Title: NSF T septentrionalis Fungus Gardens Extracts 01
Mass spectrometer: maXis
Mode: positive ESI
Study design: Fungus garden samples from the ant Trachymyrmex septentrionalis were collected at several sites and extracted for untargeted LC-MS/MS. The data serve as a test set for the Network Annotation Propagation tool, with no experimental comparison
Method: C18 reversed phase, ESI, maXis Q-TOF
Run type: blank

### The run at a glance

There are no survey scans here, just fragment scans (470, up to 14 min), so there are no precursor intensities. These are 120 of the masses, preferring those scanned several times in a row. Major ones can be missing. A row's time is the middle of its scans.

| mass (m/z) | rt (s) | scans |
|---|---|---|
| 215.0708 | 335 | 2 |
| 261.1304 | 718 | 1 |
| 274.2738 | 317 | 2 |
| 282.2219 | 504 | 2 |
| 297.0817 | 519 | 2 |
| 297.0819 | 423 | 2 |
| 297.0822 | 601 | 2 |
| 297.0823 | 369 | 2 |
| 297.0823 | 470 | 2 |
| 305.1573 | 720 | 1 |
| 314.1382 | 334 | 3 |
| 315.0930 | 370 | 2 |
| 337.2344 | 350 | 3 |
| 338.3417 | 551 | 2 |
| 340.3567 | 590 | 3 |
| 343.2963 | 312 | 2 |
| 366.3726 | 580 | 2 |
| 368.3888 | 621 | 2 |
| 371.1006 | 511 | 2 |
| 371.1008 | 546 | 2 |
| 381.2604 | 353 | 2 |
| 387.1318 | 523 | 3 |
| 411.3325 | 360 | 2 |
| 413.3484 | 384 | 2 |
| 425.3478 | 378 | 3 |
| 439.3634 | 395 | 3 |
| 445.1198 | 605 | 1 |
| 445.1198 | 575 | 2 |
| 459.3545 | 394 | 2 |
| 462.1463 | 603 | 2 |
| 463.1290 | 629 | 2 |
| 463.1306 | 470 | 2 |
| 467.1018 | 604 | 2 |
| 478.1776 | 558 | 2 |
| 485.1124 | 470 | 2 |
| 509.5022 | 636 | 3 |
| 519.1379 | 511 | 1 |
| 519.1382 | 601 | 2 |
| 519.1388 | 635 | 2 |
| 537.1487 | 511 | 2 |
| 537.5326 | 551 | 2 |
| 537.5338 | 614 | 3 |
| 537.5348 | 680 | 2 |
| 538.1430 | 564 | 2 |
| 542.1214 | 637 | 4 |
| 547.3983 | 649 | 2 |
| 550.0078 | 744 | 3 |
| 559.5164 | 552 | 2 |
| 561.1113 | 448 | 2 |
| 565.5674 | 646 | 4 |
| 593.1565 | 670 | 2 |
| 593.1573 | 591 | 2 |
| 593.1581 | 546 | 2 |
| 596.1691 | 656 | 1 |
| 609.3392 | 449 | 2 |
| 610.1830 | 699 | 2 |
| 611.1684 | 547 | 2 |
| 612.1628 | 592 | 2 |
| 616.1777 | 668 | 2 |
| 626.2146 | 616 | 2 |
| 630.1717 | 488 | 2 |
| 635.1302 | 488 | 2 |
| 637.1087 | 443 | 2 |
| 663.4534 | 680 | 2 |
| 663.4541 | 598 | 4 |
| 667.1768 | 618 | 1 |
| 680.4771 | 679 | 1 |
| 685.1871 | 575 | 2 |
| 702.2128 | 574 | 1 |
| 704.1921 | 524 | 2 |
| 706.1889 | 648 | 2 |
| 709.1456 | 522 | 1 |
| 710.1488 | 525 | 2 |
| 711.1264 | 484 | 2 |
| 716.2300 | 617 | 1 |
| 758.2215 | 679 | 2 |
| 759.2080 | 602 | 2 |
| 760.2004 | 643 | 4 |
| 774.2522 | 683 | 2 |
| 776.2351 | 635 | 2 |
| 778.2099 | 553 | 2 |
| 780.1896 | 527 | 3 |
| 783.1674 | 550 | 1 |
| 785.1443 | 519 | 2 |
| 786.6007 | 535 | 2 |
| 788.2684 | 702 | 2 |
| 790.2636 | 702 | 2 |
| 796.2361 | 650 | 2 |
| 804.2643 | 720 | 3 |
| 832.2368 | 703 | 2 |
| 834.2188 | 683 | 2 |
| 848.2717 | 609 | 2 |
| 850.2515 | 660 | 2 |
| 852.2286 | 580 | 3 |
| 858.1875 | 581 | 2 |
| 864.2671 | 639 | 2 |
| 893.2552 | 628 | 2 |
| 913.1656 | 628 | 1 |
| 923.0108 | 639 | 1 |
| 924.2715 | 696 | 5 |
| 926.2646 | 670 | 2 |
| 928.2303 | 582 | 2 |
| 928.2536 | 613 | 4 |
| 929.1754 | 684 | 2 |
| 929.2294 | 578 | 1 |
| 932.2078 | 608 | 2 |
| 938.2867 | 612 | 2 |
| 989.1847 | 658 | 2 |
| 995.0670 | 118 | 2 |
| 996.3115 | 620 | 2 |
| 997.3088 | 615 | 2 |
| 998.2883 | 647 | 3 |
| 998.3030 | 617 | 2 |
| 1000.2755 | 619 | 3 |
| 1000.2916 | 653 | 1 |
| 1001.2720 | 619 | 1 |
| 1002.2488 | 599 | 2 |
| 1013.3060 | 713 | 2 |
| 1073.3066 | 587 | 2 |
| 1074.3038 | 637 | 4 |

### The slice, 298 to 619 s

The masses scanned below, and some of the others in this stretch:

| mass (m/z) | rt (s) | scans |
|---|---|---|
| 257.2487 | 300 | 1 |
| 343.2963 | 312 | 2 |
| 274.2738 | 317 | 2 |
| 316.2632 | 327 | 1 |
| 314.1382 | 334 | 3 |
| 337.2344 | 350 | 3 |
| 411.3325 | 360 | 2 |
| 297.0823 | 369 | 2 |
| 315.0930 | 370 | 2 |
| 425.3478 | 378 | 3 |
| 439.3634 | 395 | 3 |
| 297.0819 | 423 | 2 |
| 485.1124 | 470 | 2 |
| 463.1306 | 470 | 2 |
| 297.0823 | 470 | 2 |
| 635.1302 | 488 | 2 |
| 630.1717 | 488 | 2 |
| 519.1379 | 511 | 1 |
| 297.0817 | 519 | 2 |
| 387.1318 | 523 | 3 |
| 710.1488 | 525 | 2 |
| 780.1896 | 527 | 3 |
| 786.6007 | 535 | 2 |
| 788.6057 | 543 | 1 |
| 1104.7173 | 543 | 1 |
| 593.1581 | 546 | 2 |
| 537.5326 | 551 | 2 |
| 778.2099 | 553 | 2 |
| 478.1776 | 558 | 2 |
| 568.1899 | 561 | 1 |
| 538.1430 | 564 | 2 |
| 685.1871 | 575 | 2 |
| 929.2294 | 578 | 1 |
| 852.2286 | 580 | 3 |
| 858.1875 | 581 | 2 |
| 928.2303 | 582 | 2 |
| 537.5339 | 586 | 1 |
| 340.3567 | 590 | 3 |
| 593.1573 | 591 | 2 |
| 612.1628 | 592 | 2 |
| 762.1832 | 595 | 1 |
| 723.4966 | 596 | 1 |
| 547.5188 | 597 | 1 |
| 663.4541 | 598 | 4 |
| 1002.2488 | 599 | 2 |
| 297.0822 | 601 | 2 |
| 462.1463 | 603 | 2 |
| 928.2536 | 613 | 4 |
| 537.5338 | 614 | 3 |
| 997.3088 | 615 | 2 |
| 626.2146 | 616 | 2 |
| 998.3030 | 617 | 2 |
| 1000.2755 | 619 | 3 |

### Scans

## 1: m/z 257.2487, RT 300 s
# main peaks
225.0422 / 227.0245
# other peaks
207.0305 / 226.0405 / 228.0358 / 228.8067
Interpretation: Reads as siloxane background ion. Confidence 0.95.

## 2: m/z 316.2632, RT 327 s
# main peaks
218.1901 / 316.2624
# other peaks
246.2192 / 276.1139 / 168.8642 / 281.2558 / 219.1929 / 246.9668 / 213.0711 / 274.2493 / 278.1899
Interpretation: The ion is C21H34NO+. A better scan would help confirm this. Confidence 0.97.
Peak assignments: 218.1901 = C15H24N+ (loss of C6H10O) | 316.2624 = C21H34NO+ (precursor)

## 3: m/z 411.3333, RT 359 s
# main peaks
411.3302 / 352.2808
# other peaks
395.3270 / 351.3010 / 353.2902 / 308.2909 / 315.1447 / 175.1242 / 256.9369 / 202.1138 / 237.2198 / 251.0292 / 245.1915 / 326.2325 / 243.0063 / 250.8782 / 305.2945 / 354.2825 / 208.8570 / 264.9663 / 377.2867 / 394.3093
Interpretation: Ion formula probably C22H43N4O3+. A better scan would help confirm this.

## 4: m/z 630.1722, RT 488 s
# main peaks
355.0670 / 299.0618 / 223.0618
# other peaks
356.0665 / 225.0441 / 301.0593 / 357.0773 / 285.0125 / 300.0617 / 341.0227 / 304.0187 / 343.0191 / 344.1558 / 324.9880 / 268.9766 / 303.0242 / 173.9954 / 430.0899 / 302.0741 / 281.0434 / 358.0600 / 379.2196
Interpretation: Reads as siloxane background ion. A better scan would help confirm this. Confidence 0.93.

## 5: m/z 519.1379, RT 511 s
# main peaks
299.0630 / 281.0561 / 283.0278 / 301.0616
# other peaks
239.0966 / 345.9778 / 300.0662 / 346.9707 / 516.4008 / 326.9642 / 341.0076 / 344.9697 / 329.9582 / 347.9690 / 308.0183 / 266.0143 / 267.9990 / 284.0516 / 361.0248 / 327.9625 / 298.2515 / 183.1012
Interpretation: Reads as siloxane background ion. Confidence 0.95.

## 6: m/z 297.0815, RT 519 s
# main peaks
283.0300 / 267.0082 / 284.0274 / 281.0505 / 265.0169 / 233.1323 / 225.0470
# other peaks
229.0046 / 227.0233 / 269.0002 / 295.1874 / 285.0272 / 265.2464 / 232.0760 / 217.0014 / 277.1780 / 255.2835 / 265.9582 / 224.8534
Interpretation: Reads as siloxane background ion. A better scan would help confirm this. Confidence 0.93.

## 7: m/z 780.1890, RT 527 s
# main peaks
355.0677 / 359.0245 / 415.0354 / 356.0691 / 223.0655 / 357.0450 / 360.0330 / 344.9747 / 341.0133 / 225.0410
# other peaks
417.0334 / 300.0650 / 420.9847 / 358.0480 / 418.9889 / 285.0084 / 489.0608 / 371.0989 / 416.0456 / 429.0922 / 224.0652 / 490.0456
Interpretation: Reads as siloxane background ion. Confidence 0.95.

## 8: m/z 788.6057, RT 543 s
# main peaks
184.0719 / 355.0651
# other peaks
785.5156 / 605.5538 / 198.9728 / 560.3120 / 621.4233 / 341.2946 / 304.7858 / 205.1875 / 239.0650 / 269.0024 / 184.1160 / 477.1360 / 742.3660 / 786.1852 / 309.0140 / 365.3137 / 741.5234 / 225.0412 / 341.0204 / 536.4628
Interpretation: Ion formula probably C44H85NO8P+. What was isolated is the M+2 isotope of that ion.

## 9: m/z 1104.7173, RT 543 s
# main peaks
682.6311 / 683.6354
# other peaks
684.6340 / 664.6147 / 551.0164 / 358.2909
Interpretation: Tentatively MIPC-D (C24), CCCCCCCCCCCCCCCCCCCCCC(O)C(O)C(=O)NC(COP(=O)(O)OC1C(O)C(O)C(O)C(O)C1OC1OC(CO)C(O)C(O)C1O)C(O)C(O)CCCCCCCCCCCCCC or a related isomer (C54H106NO19P, [M+H]+). Confidence 0.52.
Peak assignments: 682.6311 = C42H84NO5+
Candidates for C54H106NO19P [M+H]+, with the chance of each: 15% MIPC-D (C24), CCCCCCCCCCCCCCCCCCCCCC(O)C(O)C(=O)NC(COP(=O)(O)OC1C(O)C(O)C(O)C(O)C1OC1OC(CO)C(O)C(O)C1O)C(O)C(O)CCCCCCCCCCCCCC | 85% none of these

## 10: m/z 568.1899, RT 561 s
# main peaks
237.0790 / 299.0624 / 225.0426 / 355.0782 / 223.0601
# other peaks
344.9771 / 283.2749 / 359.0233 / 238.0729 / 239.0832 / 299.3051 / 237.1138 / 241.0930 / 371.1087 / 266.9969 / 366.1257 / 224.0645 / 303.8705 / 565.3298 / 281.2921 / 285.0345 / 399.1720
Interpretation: Reads as siloxane background ion. A better scan would help confirm this. Confidence 0.93.

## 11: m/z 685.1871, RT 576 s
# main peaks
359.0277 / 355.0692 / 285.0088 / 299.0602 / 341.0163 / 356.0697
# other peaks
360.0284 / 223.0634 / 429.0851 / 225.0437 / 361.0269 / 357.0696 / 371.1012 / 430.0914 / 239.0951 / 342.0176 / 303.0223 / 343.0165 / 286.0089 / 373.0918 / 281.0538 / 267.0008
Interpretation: Reads as siloxane background ion. Confidence 0.95.

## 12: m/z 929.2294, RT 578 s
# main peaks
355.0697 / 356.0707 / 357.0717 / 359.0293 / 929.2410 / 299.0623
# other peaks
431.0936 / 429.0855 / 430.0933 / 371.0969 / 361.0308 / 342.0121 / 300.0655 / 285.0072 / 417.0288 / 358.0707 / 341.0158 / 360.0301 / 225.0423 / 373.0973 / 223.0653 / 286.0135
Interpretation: Reads as siloxane background ion. Confidence 0.95.

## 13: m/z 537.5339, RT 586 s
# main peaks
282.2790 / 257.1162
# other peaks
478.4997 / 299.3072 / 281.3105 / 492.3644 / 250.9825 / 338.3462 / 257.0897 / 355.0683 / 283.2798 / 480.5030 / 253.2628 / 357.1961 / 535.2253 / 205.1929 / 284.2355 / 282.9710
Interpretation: C34H69N2O2+; most likely C34H68N2O2 as [M+H]+. No structure assigned. Confidence 0.79.
Peak assignments: 253.2628 = C16H33N2+ | 282.2790 = C18H36NO+ | 478.4997 = C32H64NO+ (loss of C2H5NO)
Candidates for C34H68N2O2 [M+H]+, with the chance of each: 46% N-[2-(hexadecanoylamino)ethyl]hexadecanamide, CCCCCCCCCCCCCCCC(=O)NCCNC(=O)CCCCCCCCCCCCCCC | 7% 2-hexyl-N-[2-(2-hexyldecanoylamino)ethyl]decanamide, CCCCCCCCC(CCCCCC)C(=O)NCCNC(=O)C(CCCCCC)CCCCCCCC | 47% none of these

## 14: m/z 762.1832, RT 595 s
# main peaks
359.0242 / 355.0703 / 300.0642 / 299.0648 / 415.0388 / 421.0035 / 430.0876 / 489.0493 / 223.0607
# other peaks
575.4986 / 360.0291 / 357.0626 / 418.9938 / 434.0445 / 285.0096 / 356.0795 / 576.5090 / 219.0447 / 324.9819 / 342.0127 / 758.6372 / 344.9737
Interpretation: Reads as siloxane background ion. A better scan would help confirm this. Confidence 0.91.

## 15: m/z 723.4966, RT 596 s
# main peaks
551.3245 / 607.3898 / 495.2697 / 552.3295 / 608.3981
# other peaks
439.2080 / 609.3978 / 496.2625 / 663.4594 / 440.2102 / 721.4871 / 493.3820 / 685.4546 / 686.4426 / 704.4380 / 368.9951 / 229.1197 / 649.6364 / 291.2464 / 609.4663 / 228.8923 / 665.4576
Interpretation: Ion formula probably C39H73NaO8P+. Another ion of the same compound would help confirm this. Much of the strong signal is not assigned to this ion.

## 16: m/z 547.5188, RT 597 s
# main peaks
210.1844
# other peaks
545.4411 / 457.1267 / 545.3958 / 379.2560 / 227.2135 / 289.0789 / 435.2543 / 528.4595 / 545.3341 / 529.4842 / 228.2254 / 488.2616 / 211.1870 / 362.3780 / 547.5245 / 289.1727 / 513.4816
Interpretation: Candidate ion formulas, none certain: C35H67N2O2+, score 0.09.

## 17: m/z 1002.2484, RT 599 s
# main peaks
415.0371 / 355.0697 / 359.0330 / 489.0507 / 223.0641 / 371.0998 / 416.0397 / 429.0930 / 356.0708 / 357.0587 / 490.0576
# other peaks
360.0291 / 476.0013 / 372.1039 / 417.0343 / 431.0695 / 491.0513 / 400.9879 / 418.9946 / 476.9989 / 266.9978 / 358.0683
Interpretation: Reads as siloxane background ion. Confidence 0.95.

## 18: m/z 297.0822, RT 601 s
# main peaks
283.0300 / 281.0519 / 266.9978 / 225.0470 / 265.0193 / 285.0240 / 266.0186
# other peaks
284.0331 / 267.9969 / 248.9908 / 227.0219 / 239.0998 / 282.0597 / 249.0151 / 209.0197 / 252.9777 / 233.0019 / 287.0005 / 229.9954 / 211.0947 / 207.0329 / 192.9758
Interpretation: Reads as siloxane background ion. A better scan would help confirm this. Confidence 0.93.

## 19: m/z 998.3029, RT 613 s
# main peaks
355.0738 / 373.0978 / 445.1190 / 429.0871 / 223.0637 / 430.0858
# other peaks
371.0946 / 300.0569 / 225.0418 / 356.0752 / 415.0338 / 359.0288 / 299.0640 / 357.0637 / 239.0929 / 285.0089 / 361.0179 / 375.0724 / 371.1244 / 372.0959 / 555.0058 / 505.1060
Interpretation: Reads as siloxane background ion. A better scan would help confirm this. Confidence 0.91.

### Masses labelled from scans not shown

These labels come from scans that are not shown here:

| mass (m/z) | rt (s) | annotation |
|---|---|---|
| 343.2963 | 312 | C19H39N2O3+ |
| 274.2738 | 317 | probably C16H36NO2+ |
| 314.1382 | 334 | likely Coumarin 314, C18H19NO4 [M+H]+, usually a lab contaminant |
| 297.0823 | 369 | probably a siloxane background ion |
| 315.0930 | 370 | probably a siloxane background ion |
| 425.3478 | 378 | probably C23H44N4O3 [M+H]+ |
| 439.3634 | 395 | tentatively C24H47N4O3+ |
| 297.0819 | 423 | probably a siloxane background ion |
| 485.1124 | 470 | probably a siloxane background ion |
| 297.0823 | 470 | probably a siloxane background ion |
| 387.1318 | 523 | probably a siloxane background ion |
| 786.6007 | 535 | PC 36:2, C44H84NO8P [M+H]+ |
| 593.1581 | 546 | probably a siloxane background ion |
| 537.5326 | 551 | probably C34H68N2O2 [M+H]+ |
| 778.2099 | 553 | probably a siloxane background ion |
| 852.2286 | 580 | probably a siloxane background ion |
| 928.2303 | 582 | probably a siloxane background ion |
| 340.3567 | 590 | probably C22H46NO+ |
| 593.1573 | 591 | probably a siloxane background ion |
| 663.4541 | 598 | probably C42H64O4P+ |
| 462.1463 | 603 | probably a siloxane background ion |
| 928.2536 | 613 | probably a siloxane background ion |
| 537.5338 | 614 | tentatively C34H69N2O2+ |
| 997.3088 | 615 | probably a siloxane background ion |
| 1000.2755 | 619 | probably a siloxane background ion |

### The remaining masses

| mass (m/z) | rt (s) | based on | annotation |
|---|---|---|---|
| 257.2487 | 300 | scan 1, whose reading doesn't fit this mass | unknown |
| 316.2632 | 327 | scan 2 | probably C21H34NO+ |
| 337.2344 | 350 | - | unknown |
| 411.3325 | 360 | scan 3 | tentatively C22H43N4O3+ |
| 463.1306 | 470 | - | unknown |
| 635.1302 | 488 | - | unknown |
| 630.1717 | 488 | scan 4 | probably a siloxane background ion |
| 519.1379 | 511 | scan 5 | probably a siloxane background ion |
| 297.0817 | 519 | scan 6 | probably a siloxane background ion |
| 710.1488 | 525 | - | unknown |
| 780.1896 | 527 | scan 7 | probably a siloxane background ion |
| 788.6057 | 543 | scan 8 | perhaps an isotope peak of C44H85NO8P+ |
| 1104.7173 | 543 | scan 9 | tentatively MIPC-D (C24) or an isomer, C54H106NO19P [M+H]+ |
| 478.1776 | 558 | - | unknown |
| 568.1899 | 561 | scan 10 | probably a siloxane background ion |
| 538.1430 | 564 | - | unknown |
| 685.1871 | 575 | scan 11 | probably a siloxane background ion |
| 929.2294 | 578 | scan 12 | probably a siloxane background ion |
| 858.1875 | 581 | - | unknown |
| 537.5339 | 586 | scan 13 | probably C34H68N2O2 [M+H]+ |
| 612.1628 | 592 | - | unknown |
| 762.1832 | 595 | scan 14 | probably a siloxane background ion |
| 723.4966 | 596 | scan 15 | tentatively C39H73NaO8P+ (the spectrum may be mixed) |
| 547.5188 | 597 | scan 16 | unknown |
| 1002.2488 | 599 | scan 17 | probably a siloxane background ion |
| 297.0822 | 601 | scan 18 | probably a siloxane background ion |
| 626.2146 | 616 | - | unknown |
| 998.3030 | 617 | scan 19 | probably a siloxane background ion |